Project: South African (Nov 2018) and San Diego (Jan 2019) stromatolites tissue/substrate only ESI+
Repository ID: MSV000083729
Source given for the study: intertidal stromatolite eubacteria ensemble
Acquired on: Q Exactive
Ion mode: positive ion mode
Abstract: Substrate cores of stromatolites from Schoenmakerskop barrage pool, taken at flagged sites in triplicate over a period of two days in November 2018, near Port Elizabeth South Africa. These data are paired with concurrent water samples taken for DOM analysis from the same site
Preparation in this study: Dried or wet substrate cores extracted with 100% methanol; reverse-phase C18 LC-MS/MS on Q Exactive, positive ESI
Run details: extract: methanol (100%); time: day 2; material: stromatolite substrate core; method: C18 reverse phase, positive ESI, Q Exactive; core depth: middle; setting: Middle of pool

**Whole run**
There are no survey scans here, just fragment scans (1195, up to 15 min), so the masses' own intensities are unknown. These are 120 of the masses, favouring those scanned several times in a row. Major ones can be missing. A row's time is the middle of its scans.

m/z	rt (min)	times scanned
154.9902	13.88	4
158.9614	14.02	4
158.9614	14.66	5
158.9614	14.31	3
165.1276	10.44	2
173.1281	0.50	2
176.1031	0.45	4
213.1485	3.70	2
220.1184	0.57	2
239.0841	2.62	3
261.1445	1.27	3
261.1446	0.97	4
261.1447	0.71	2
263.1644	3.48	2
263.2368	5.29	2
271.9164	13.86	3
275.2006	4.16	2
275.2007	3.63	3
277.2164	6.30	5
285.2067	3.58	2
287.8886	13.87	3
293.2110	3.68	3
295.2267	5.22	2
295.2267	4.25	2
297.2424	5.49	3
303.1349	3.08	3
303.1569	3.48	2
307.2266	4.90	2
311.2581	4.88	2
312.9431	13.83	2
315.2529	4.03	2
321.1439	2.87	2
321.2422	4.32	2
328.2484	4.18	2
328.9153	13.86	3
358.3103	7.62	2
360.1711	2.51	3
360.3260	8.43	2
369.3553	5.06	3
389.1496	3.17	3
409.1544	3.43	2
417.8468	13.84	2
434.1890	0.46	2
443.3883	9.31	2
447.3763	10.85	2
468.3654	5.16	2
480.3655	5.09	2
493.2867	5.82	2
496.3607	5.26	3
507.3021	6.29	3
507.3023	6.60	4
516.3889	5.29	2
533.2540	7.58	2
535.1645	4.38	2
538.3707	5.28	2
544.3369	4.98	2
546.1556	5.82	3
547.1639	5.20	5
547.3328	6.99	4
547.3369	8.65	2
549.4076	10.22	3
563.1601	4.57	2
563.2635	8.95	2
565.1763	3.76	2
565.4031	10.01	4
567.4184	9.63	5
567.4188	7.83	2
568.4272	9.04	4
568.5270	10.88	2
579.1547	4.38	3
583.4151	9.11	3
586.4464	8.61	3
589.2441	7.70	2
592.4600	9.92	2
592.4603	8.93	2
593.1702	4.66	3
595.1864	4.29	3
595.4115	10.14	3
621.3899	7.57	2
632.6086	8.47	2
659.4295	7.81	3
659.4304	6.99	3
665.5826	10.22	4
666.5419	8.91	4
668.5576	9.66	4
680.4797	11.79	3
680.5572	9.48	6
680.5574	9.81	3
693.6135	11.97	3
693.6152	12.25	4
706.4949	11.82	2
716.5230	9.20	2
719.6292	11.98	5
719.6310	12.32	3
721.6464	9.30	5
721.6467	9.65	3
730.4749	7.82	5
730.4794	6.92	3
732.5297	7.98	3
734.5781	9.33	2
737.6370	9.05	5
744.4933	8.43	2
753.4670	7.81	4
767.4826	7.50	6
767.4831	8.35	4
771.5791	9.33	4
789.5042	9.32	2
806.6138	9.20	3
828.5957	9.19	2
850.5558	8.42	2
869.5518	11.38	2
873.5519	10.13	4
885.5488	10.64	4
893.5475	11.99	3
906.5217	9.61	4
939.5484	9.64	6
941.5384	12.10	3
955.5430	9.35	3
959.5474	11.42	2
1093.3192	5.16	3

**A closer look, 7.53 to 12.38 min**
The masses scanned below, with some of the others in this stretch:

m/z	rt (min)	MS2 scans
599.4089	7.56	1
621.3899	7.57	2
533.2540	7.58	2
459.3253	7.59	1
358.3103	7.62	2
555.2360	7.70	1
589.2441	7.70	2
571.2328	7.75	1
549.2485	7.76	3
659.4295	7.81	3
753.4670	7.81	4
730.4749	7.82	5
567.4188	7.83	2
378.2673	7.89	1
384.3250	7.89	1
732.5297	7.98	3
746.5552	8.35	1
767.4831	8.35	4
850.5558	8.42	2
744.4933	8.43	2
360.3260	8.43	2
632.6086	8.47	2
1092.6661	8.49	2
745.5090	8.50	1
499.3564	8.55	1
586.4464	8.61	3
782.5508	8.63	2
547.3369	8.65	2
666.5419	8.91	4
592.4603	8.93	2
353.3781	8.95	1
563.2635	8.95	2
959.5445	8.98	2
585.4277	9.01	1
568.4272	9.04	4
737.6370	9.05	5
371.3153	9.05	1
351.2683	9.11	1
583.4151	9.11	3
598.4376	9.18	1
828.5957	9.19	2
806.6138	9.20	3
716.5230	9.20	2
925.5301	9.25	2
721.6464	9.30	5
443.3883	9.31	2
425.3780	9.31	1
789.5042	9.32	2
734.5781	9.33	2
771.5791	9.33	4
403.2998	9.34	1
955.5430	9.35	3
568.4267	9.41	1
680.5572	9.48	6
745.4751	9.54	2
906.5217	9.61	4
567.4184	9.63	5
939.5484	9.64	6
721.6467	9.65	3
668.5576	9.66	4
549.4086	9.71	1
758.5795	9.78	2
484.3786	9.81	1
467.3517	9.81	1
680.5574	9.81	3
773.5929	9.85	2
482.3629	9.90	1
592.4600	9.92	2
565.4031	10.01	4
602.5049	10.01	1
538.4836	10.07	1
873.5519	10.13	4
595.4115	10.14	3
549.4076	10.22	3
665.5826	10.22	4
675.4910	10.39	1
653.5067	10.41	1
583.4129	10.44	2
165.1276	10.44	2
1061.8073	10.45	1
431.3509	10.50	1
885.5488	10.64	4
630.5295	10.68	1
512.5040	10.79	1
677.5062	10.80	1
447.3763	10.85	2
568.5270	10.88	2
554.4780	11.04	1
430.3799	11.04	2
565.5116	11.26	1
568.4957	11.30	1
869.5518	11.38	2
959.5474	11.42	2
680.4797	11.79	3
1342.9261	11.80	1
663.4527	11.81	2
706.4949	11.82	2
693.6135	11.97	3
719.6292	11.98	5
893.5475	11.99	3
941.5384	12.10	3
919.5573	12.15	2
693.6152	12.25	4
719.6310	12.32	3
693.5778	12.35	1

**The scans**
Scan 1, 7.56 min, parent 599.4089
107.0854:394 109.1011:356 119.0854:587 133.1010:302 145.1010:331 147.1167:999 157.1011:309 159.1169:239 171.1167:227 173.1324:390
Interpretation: Composition C40H55O4+; not identified further. (p = 0.99). Class: Prenol lipids.
Peaks:
  m/z 107.0854 C8H11+
  m/z 109.1011 C8H13+
  m/z 119.0854 C9H11+
  m/z 133.1010 C10H13+
  m/z 145.1010 C11H13+
  m/z 147.1167 C11H15+
  m/z 157.1011 C12H13+
  m/z 159.1169 C12H15+
  m/z 171.1167 C13H15+
  m/z 173.1324 C13H17+

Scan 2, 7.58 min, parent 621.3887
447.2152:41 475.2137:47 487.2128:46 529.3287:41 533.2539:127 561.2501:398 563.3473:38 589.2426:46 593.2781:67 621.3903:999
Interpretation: Composition C40H54NaO4+; not identified further. Another ion of the same compound would help confirm this.

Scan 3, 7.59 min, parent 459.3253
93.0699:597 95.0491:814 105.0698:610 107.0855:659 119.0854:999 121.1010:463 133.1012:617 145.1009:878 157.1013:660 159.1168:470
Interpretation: Tentative composition C32H43O2+. (p = 0.75).
Peaks:
  m/z 93.0699 C7H9+
  m/z 95.0491 C6H7O+
  m/z 105.0698 C8H9+
  m/z 107.0855 C8H11+
  m/z 119.0854 C9H11+
  m/z 121.1010 C9H13+
  m/z 133.1012 C10H13+
  m/z 145.1009 C11H13+
  m/z 157.1013 C12H13+
  m/z 159.1168 C12H15+
Ranked candidates for C32H42O2 [M+H]+:
  CC(C=CC=C(C)C=CC=O)=CC=CC=C(C)C=CC=C(C)C=CC1=C(C)CC(O)CC1(C)C (18%)
  other (82%)

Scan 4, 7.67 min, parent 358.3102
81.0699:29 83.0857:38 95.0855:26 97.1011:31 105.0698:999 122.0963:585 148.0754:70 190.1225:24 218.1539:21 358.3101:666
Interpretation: Ion C24H40NO+, likely [M+H]+ of C24H39NO; structure open. (p = 0.96).
Peaks:
  m/z 105.0698 C8H9+
  m/z 122.0963 C8H12N+
  m/z 148.0754 C9H10NO+
  m/z 358.3101 C24H40NO+ precursor

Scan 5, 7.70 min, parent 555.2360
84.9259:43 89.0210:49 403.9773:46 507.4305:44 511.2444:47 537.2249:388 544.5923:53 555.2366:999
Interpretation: Ion C33H32N4NaO3+, likely [M+Na]+ of C33H32N4O3; structure open. (p = 0.75). Class: Tetrapyrroles and derivatives. Another ion of the same compound would help confirm this.
Peaks:
  m/z 537.2249 C33H30N4NaO2+ loss of H2O
  m/z 555.2366 C33H32N4NaO3+ precursor

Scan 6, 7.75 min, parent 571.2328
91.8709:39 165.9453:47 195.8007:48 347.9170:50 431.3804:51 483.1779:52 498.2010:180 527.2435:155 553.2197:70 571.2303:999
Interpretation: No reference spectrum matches. Tentative formulas, best first: C26H39N2O10S+, score 0.09. Precursor loses CO2 to 527.2435.

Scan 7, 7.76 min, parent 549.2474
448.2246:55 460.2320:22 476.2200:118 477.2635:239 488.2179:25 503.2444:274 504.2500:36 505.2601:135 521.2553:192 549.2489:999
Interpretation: Tentative composition C33H33N4O4+. (p = 0.58).
Peaks:
  m/z 477.2635 C31H33N4O+ loss of C2O3
  m/z 503.2444 C32H31N4O2+ loss of CH2O2
  m/z 505.2601 C32H33N4O2+ loss of CO2
  m/z 521.2553 C32H33N4O3+ loss of CO
  m/z 549.2489 C33H33N4O4+ precursor
Ranked candidates for C33H32N4O4 [M+H]+:
  C=Cc1c(C)c2cc3nc4c5c6[nH]c(cc7nc(cc1[nH]2)C(C)=C7CC)c(C)c6C(=O)OC5(O)C(=O)CCC4C3C (9%)
  C=CC1=C(C)c2cc3[nH]c(c4c5[nH]c(cc6nc(cc1n2)C(C)=C6CC)c(C)c5C(=O)OC4=O)C(CCC=O)C3C (in silico) (5%)
  other (86%)

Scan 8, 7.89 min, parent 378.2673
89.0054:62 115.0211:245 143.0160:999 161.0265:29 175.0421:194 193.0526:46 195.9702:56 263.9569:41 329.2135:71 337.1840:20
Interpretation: Composition C19H40NO4S+; not identified further. (p = 0.97). Class: Carboxylic acids and derivatives.
Peaks:
  m/z 89.0054 C3H5OS+
  m/z 115.0211 C5H7OS+
  m/z 143.0160 C6H7O2S+
  m/z 175.0421 C7H11O3S+
  m/z 193.0526 C7H13O4S+
  m/z 329.2135 C18H33O3S+

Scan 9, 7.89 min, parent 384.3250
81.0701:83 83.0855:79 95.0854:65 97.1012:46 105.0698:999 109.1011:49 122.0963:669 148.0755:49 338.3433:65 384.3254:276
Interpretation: Ion C26H42NO+, likely [M+H]+ of C26H41NO; structure open. (p = 0.75). Class: Fatty Acyls.
Peaks:
  m/z 81.0701 C6H9+
  m/z 83.0855 C6H11+
  m/z 95.0854 C7H11+
  m/z 97.1012 C7H13+
  m/z 105.0698 C8H9+
  m/z 109.1011 C8H13+
  m/z 122.0963 C8H12N+
  m/z 148.0755 C9H10NO+
  m/z 384.3254 C26H42NO+ precursor

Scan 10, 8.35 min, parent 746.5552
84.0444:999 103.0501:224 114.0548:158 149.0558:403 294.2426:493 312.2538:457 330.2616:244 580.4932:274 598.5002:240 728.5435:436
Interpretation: Tentative composition C44H76NO8+. (p = 0.55).
Peaks:
  m/z 84.0444 C4H6NO+
  m/z 114.0548 C5H8NO2+
  m/z 294.2426 C18H32NO2+
  m/z 312.2538 C18H34NO3+
  m/z 580.4932 C35H66NO5+
  m/z 598.5002 C42H64NO+
  m/z 728.5435 C44H74NO7+ loss of H2O

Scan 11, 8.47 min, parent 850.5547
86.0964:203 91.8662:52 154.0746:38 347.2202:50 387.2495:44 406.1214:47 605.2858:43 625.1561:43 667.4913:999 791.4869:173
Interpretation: Tentative composition C45H82NNaO10P+.
Peaks:
  m/z 86.0964 C5H12N+

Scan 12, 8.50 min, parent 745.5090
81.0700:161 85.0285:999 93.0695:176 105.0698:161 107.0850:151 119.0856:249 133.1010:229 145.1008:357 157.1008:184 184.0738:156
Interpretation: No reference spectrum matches. Tentative formulas, best first: C40H73O12+, score 0.63. If right, neutral C40H72O12, [M+H]+. Assuming C40H73O12+: peaks explained: 157.1008 C12H13+, 145.1008 C11H13+, 133.1010 C10H13+, 119.0856 C9H11+, 107.0850 C8H11+, 105.0698 C8H9+, 93.0695 C7H9+, 85.0285 C4H5O2+, 81.0700 C6H9+.

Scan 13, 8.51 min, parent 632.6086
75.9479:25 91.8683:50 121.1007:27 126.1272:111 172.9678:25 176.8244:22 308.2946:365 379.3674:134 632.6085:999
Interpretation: Composition C40H78N3O2+; not identified further. (p = 0.95).
Peaks:
  m/z 121.1007 C9H13+
  m/z 126.1272 C8H16N+
  m/z 308.2946 C20H38NO+
  m/z 379.3674 C24H47N2O+
  m/z 632.6085 C40H78N3O2+ precursor

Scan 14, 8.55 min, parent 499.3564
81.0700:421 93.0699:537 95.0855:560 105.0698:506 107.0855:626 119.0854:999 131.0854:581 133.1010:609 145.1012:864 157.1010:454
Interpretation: Level 4: C35H46O2 | [M+H]+.
Peaks:
  m/z 81.0700 C6H9+
  m/z 93.0699 C7H9+
  m/z 95.0855 C7H11+
  m/z 105.0698 C8H9+
  m/z 107.0855 C8H11+
  m/z 119.0854 C9H11+
  m/z 131.0854 C10H11+
  m/z 133.1010 C10H13+
  m/z 145.1012 C11H13+
  m/z 157.1010 C12H13+

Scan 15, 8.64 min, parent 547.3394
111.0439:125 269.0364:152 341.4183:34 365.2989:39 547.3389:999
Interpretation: Tentative composition C33H48NaO5+. Another ion of the same compound would help confirm this.

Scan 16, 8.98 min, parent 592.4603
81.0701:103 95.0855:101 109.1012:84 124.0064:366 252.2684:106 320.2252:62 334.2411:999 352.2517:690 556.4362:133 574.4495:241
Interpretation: Ion C32H66NO6S+, likely [M+H]+ of C32H65NO6S; structure open. (p = 0.95). Class: Fatty Acyls.
Peaks:
  m/z 81.0701 C6H9+
  m/z 95.0855 C7H11+
  m/z 109.1012 C8H13+
  m/z 124.0064 C2H6NO3S+
  m/z 252.2684 C17H34N+
  m/z 320.2252 C16H34NO3S+
  m/z 334.2411 C17H36NO3S+
  m/z 352.2517 C17H38NO4S+
  m/z 574.4495 C32H64NO5S+ loss of H2O
Ranked candidates for C32H65NO6S [M+H]+:
  CC(C)CCCCCCCCCCCC(O)C(CS(=O)(=O)O)NC(=O)C(O)CCCCCCCCCCC(C)C (19%)
  CCCCCCCCCCCCCCC(O)C(CS(=O)(=O)O)NC(=O)C(O)CCCCCCCCCCCCC (3%)
  other (78%)

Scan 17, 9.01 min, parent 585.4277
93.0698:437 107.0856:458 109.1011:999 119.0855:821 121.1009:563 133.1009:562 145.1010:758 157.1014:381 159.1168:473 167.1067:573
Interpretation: [M+H]+ of C40H56O3. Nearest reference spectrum Antheraxanthin, CC(C=CC=C(C)C=CC1=C(C)CC(O)CC1(C)C)=CC=CC=C(C)C=CC=C(C)C=CC12OC1(C)CC(O)CC2(C)C; the fit is partial, so an isomer is as likely. Compound class: Lipids and lipid-like molecules / Prenol lipids.
Peaks:
  m/z 93.0698 C7H9+
  m/z 107.0856 C8H11+
  m/z 109.1011 C8H13+
  m/z 119.0855 C9H11+
  m/z 121.1009 C9H13+
  m/z 133.1009 C10H13+
  m/z 145.1010 C11H13+
  m/z 157.1014 C12H13+
  m/z 159.1168 C12H15+

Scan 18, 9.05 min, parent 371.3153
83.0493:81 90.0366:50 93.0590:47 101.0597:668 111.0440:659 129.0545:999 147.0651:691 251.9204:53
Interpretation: [M+H]+ of C22H42O4. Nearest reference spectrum Di(2-ethylhexyl) adipate, CCCCC(CC)COC(=O)CCCCC(=O)OCC(CC)CCCC; the fit is partial, so an isomer is as likely. (Lipids and lipid-like molecules / Fatty Acyls).
Peaks:
  m/z 83.0493 C5H7O+
  m/z 101.0597 C5H9O2+
  m/z 111.0440 C6H7O2+
  m/z 129.0545 C6H9O3+
  m/z 147.0651 C6H11O4+

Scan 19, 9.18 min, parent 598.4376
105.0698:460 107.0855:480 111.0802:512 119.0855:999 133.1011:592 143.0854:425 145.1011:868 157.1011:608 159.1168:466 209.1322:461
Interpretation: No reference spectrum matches. Tentative formulas, best first: C37H61NO3P+, score 0.11. Fragments with one fitting formula: 159.1168 C12H15+, 157.1011 C12H13+, 145.1011 C11H13+, 143.0854 C11H11+, 133.1011 C10H13+, 119.0855 C9H11+, 111.0802 C7H11O+, 107.0855 C8H11+, 105.0698 C8H9+.

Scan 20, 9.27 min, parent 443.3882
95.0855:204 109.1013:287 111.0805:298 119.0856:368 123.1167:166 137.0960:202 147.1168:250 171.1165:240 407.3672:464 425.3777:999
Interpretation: Ion C30H51O2+, likely [M+H]+ of C30H50O2; structure open. (p = 0.75). Class: Steroids and steroid derivatives.
Peaks:
  m/z 95.0855 C7H11+
  m/z 109.1013 C8H13+
  m/z 111.0805 C7H11O+
  m/z 119.0856 C9H11+
  m/z 123.1167 C9H15+
  m/z 137.0960 C9H13O+
  m/z 147.1168 C11H15+
  m/z 171.1165 C13H15+
  m/z 407.3672 C30H47+ loss of 2 H2O
  m/z 425.3777 C30H49O+ loss of H2O

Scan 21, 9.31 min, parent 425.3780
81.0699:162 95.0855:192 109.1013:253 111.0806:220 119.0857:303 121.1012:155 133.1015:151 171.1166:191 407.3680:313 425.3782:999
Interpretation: Comes out with scan 20, and the two masses fit one molecule, C30H50O2, as [M+H]+ there and [M+H-H2O]+ here. So this ion is probably C30H49O+.
Peaks:
  m/z 81.0699 C6H9+
  m/z 95.0855 C7H11+
  m/z 109.1013 C8H13+
  m/z 111.0806 C7H11O+
  m/z 119.0857 C9H11+
  m/z 121.1012 C9H13+
  m/z 133.1015 C10H13+
  m/z 171.1166 C13H15+
  m/z 407.3680 C30H47+ loss of H2O
  m/z 425.3782 C30H49O+ precursor

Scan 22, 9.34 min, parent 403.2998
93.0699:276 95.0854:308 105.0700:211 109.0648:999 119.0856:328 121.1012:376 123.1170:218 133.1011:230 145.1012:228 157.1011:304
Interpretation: Level 4: C29H39O+.
Peaks:
  m/z 93.0699 C7H9+
  m/z 95.0854 C7H11+
  m/z 105.0700 C8H9+
  m/z 109.0648 C7H9O+
  m/z 119.0856 C9H11+
  m/z 121.1012 C9H13+
  m/z 123.1170 C9H15+
  m/z 133.1011 C10H13+
  m/z 145.1012 C11H13+
  m/z 157.1011 C12H13+

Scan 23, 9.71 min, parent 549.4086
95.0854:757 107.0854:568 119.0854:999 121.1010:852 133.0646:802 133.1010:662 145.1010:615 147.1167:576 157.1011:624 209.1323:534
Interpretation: Tentative composition C40H53O+. (p = 0.76). Class: Prenol lipids.
Peaks:
  m/z 95.0854 C7H11+
  m/z 107.0854 C8H11+
  m/z 119.0854 C9H11+
  m/z 121.1010 C9H13+
  m/z 133.0646 C9H9O+
  m/z 133.1010 C10H13+
  m/z 145.1010 C11H13+
  m/z 147.1167 C11H15+
  m/z 157.1011 C12H13+
  m/z 209.1323 C16H17+

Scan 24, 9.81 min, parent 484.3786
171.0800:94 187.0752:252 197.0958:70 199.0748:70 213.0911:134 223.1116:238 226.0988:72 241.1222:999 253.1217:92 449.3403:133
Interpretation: Composition C31H50NO3+; not identified further. (p = 0.98).
Peaks:
  m/z 171.0800 C12H11O+
  m/z 187.0752 C12H11O2+
  m/z 197.0958 C14H13O+
  m/z 199.0748 C13H11O2+
  m/z 213.0911 C14H13O2+
  m/z 223.1116 C16H15O+
  m/z 241.1222 C16H17O2+
  m/z 253.1217 C17H17O2+
  m/z 449.3403 C31H45O2+ loss of H2O + NH3

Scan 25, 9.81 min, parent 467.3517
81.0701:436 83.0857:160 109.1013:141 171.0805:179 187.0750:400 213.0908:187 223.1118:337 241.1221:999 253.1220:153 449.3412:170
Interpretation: Composition C31H47O3+; not identified further. (p = 0.98).
Peaks:
  m/z 81.0701 C6H9+
  m/z 83.0857 C6H11+
  m/z 109.1013 C8H13+
  m/z 171.0805 C12H11O+
  m/z 187.0750 C12H11O2+
  m/z 213.0908 C14H13O2+
  m/z 223.1118 C16H15O+
  m/z 241.1221 C16H17O2+
  m/z 253.1220 C17H17O2+
  m/z 449.3412 C31H45O2+ loss of H2O

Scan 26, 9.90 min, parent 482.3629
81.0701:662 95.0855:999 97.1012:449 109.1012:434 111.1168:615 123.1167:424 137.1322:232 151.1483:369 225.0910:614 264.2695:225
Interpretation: Composition C31H48NO3+; not identified further. (p = 0.99).
Peaks:
  m/z 81.0701 C6H9+
  m/z 95.0855 C7H11+
  m/z 97.1012 C7H13+
  m/z 109.1012 C8H13+
  m/z 111.1168 C8H15+
  m/z 123.1167 C9H15+
  m/z 137.1322 C10H17+
  m/z 151.1483 C11H19+
  m/z 225.0910 C15H13O2+
  m/z 264.2695 C18H34N+

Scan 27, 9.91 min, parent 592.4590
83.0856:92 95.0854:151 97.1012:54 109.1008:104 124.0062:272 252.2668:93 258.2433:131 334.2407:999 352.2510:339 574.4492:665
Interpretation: Ion C32H66NO6S+, likely [M+H]+ of C32H65NO6S; structure open. (p = 0.91). Class: Fatty Acyls.
Peaks:
  m/z 83.0856 C6H11+
  m/z 95.0854 C7H11+
  m/z 97.1012 C7H13+
  m/z 109.1008 C8H13+
  m/z 124.0062 C2H6NO3S+
  m/z 258.2433 C15H32NO2+
  m/z 334.2407 C17H36NO3S+
  m/z 352.2510 C17H38NO4S+
  m/z 574.4492 C32H64NO5S+ loss of H2O
Ranked candidates for C32H65NO6S [M+H]+:
  CC(C)CCCCCCCCCCCC(O)C(CS(=O)(=O)O)NC(=O)C(O)CCCCCCCCCCC(C)C (11%)
  CCCCCCCCCCCCCCC(O)C(CS(=O)(=O)O)NC(=O)C(O)CCCCCCCCCCCCC (3%)
  other (86%)

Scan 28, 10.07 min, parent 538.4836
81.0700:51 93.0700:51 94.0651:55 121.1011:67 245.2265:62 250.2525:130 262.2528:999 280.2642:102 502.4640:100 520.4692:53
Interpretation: Composition C33H64NO4+; not identified further. (p = 1.00). Class: Fatty Acyls.
Peaks:
  m/z 81.0700 C6H9+
  m/z 93.0700 C7H9+
  m/z 94.0651 C6H8N+
  m/z 121.1011 C9H13+
  m/z 245.2265 C18H29+
  m/z 250.2525 C17H32N+
  m/z 262.2528 C18H32N+
  m/z 280.2642 C18H34NO+

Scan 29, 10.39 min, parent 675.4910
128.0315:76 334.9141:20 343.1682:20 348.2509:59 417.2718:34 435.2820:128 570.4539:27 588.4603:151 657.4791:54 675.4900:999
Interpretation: Ion C37H68N2NaO7+, likely [M+Na]+ of C37H68N2O7; structure open. (p = 0.96). Class: Carboxylic acids and derivatives.
Peaks:
  m/z 128.0315 C3H7NNaO3+
  m/z 348.2509 C19H35NNaO3+
  m/z 417.2718 C22H38N2NaO4+
  m/z 435.2820 C22H40N2NaO5+
  m/z 657.4791 C37H66N2NaO6+ loss of H2O
  m/z 675.4900 C37H68N2NaO7+ precursor
Ranked candidates for C37H68N2O7 [M+Na]+:
  CC(C)CCCCCCCC=CCCC(=O)OC(CCCCCCCCCCCC(C)C)CC(=O)NCC(=O)NC(CO)C(=O)O (48%)
  CCCCCC=CCCCCCCCC(=O)OC(CCCCCCCC)CCCCCCCC(=O)NCC(=O)NC(CO)C(=O)O (12%)
  other (40%)

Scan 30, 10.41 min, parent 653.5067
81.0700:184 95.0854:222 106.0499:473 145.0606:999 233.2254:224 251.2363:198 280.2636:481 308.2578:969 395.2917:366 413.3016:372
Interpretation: Elutes with scan 29, and together they fit one molecule, C37H68N2O7, as [M+Na]+ there and [M+H]+ here. Tentatively CCCCCC=CCCCCCCCC(=O)OC(CCCCCCCC)CCCCCCCC(=O)NCC(=O)NC(CO)C(=O)O or a related isomer (C37H68N2O7, [M+H]+). (p = 0.53). Class: Carboxylic acids and derivatives.
Peaks:
  m/z 81.0700 C6H9+
  m/z 95.0854 C7H11+
  m/z 106.0499 C3H8NO3+
  m/z 145.0606 C5H9N2O3+
  m/z 233.2254 C17H29+
  m/z 251.2363 C17H31O+
  m/z 280.2636 C18H34NO+
  m/z 308.2578 C19H34NO2+
  m/z 395.2917 C22H39N2O4+
  m/z 413.3016 C22H41N2O5+

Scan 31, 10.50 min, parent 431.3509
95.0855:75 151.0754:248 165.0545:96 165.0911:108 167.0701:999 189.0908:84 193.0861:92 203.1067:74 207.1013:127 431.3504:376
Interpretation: Composition C28H47O3+; not identified further. (p = 0.99).
Peaks:
  m/z 95.0855 C7H11+
  m/z 151.0754 C9H11O2+
  m/z 165.0545 C9H9O3+
  m/z 165.0911 C10H13O2+
  m/z 167.0701 C9H11O3+
  m/z 189.0908 C12H13O2+
  m/z 193.0861 C11H13O3+
  m/z 203.1067 C13H15O2+
  m/z 207.1013 C12H15O3+
  m/z 431.3504 C28H47O3+ precursor

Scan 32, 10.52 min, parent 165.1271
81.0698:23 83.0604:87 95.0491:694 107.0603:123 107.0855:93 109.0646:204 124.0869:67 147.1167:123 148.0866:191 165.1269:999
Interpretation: Composition C11H17O+; not identified further. (p = 1.00).
Peaks:
  m/z 95.0491 C6H7O+ loss of C5H10
  m/z 107.0855 C8H11+ loss of C3H6O
  m/z 109.0646 C7H9O+ loss of C4H8
  m/z 147.1167 C11H15+ loss of H2O
  m/z 165.1269 C11H17O+ precursor

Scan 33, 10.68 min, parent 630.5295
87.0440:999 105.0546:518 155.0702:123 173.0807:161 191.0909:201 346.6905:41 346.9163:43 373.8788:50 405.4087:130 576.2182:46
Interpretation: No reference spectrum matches. Tentative formulas, best first: C36H72NO7+, score 0.87. Assuming C36H72NO7+: peaks explained: 405.4087 C28H53O+, 191.0909 C8H15O5+, 173.0807 C8H13O4+, 155.0702 C8H11O3+, 105.0546 C4H9O3+, 87.0440 C4H7O2+.

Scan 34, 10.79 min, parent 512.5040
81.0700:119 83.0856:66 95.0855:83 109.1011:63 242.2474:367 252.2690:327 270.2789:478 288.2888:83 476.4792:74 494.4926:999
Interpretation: Ion C32H66NO3+, likely [M+H]+ of C32H65NO3; structure open. (p = 1.00). Class: Sphingolipids.
Peaks:
  m/z 81.0700 C6H9+
  m/z 83.0856 C6H11+
  m/z 95.0855 C7H11+
  m/z 109.1011 C8H13+
  m/z 242.2474 C15H32NO+
  m/z 252.2690 C17H34N+
  m/z 270.2789 C17H36NO+
  m/z 288.2888 C17H38NO2+
  m/z 494.4926 C32H64NO2+ loss of H2O

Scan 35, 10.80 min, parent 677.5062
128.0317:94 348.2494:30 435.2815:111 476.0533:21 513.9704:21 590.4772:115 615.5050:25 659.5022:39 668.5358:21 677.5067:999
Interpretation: Ion C37H70N2NaO7+, likely [M+Na]+ of C37H70N2O7; structure open. (p = 0.95).
Peaks:
  m/z 128.0317 C3H7NNaO3+
  m/z 348.2494 C19H35NNaO3+
  m/z 435.2815 C22H40N2NaO5+
  m/z 615.5050 C36H68N2NaO4+ loss of CH2O3
  m/z 677.5067 C37H70N2NaO7+ precursor
Ranked candidates for C37H70N2O7 [M+Na]+:
  CC(C)CCCCCCCCCCCC(=O)OC(CCCCCCCCCCCC(C)C)CC(=O)NCC(=O)NC(CO)C(=O)O (50%)
  NAGlySer 15:0/17:0, CCCCCCCCCCCCCCC(=O)OC(CCCCCCCC)CCCCCCCC(=O)NCC(=O)NC(CO)C(=O)O (11%)
  CCCC(C)CCCCCCCCCC(CC(=O)NCC(=O)NC(CO)C(=O)O)OC(=O)CCCCCCCCCCCC(C)C (4%)
  other (35%)

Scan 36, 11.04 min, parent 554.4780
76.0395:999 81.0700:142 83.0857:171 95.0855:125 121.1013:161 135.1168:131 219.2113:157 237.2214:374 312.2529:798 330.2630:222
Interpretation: Composition C33H64NO5+; not identified further. (p = 1.00). Class: Carboxylic acids and derivatives.
Peaks:
  m/z 76.0395 C2H6NO2+
  m/z 81.0700 C6H9+
  m/z 83.0857 C6H11+
  m/z 95.0855 C7H11+
  m/z 121.1013 C9H13+
  m/z 135.1168 C10H15+
  m/z 219.2113 C16H27+
  m/z 237.2214 C16H29O+
  m/z 312.2529 C18H34NO3+
  m/z 330.2630 C18H36NO4+

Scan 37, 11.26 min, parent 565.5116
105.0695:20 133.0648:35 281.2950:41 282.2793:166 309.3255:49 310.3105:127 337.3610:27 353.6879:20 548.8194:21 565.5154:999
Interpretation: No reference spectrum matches. Tentative formulas, best first: C35H69N2OS+, score 0.08. Fragments with one fitting formula: 105.0695 C8H9+.

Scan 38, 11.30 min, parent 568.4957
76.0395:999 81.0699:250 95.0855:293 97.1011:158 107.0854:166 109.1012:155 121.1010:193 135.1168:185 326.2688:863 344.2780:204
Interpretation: Ion C34H66NO5+, likely [M+H]+ of C34H65NO5; structure open. (p = 0.99). Class: Carboxylic acids and derivatives.
Peaks:
  m/z 76.0395 C2H6NO2+
  m/z 81.0699 C6H9+
  m/z 95.0855 C7H11+
  m/z 97.1011 C7H13+
  m/z 107.0854 C8H11+
  m/z 109.1012 C8H13+
  m/z 121.1010 C9H13+
  m/z 135.1168 C10H15+
  m/z 326.2688 C19H36NO3+
  m/z 344.2780 C19H38NO4+
Ranked candidates for C34H65NO5 [M+H]+:
  CC(C)CCCCCCCCCCCC(=O)OC(CCCCCCCCCCCC(C)C)CC(=O)NCC(=O)O (48%)
  other (52%)

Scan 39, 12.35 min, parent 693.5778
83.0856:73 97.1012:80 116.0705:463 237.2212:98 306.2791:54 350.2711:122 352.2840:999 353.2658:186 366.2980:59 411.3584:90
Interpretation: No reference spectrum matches. Formula: undetermined. Fragments with one fitting formula: 116.0705 C5H10NO2+, 97.1012 C7H13+, 83.0856 C6H11+.

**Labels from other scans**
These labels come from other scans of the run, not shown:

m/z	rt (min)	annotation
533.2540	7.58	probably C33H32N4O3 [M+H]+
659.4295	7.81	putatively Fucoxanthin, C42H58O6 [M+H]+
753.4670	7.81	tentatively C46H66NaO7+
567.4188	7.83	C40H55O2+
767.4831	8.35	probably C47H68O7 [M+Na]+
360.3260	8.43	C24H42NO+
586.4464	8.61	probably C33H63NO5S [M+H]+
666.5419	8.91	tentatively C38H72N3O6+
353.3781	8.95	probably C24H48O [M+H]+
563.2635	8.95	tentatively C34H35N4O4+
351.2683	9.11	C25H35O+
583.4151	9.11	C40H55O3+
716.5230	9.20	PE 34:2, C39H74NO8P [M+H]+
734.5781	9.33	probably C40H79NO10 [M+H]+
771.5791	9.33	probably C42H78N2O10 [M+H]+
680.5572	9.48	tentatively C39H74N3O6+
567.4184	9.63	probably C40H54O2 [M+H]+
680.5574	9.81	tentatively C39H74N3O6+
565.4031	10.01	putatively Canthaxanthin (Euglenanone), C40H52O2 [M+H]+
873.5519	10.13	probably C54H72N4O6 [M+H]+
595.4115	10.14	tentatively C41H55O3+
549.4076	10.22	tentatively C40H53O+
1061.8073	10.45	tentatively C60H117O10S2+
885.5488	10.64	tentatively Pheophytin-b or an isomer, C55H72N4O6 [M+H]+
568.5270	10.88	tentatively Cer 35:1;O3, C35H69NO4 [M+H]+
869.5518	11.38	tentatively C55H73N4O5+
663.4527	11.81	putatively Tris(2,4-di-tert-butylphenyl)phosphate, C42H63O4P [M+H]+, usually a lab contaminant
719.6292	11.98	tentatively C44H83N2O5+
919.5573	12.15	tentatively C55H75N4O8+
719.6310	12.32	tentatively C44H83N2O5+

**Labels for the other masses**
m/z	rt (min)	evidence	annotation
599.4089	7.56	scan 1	C40H55O4+
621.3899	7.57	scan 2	probably C40H54NaO4+
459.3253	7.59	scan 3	tentatively C32H43O2+
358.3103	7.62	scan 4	probably C24H39NO [M+H]+
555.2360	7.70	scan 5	probably C33H32N4O3 [M+Na]+
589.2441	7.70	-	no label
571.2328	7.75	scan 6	no label
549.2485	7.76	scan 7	tentatively C33H33N4O4+
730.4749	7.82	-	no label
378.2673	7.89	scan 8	C19H40NO4S+
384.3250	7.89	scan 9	probably C26H41NO [M+H]+
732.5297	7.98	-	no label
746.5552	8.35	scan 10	tentatively C44H76NO8+
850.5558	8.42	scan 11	tentatively C45H82NNaO10P+
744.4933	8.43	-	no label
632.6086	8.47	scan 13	C40H78N3O2+
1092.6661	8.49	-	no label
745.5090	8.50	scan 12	no label
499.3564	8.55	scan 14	probably C35H46O2 [M+H]+
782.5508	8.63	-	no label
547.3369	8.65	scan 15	tentatively C33H48NaO5+
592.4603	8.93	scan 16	probably C32H65NO6S [M+H]+
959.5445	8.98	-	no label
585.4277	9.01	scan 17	tentatively Antheraxanthin or an isomer, C40H56O3 [M+H]+
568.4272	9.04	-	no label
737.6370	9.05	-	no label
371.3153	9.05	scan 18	tentatively Di(2-ethylhexyl) adipate or an isomer, C22H42O4 [M+H]+, usually a lab contaminant
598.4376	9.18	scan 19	no label
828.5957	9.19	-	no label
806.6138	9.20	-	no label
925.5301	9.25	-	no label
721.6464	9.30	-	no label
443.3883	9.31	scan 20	probably C30H50O2 [M+H]+
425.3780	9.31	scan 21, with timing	probably [M+H-H2O]+ of the molecule that gives 443.3883 (C30H50O2)
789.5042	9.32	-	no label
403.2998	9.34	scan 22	C29H39O+
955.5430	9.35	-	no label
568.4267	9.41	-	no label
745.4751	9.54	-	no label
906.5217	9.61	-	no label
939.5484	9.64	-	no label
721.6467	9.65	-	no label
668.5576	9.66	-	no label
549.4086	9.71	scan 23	tentatively C40H53O+
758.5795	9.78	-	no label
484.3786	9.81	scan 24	C31H50NO3+
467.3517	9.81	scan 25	C31H47O3+
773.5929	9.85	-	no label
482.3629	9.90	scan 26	C31H48NO3+
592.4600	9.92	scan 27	probably C32H65NO6S [M+H]+
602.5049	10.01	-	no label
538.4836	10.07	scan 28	C33H64NO4+
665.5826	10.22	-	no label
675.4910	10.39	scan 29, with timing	probably [M+Na]+ of the molecule that gives 653.5067 (C37H68N2O7)
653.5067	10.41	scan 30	tentatively CCCCCC=CCCCCCCCC(=O)OC(CCCCCCCC)CCCCCCCC(=O)NCC(=O)NC(CO)C(=O)O or an isomer, C37H68N2O7 [M+H]+
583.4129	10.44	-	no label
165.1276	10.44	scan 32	C11H17O+
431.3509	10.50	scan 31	C28H47O3+
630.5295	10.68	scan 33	no label
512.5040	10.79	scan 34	probably C32H65NO3 [M+H]+
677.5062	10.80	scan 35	probably C37H70N2O7 [M+Na]+
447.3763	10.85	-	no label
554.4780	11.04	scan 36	C33H64NO5+
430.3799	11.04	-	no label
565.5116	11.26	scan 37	no label
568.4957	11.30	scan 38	probably C34H65NO5 [M+H]+
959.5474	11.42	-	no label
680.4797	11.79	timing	probably [M+NH4]+ of the molecule that gives 663.4527 (putatively Tris(2,4-di-tert-butylphenyl)phosphate), usually a lab contaminant
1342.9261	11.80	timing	probably [2M+NH4]+ of the molecule that gives 663.4527 (putatively Tris(2,4-di-tert-butylphenyl)phosphate), usually a lab contaminant
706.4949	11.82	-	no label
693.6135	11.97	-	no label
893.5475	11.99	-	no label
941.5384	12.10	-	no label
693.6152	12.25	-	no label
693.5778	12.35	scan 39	no label

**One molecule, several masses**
- At 9.31 min, 2 masses probably come from one molecule, C30H50O2: 443.3883 [M+H]+ and 425.3780 [M+H-H2O]+.
- At 10.41 min, 2 masses probably come from one molecule, tentatively CCCCCC=CCCCCCCCC(=O)OC(CCCCCCCC)CCCCCCCC(=O)NCC(=O)NC(CO)C(=O)O or an isomer (C37H68N2O7): 653.5067 [M+H]+ and 675.4910 [M+Na]+.
- At 11.81 min, 3 masses probably come from one molecule, putatively Tris(2,4-di-tert-butylphenyl)phosphate (C42H63O4P), usually a lab contaminant: 663.4527 [M+H]+, 680.4797 [M+NH4]+ and 1342.9261 [2M+NH4]+.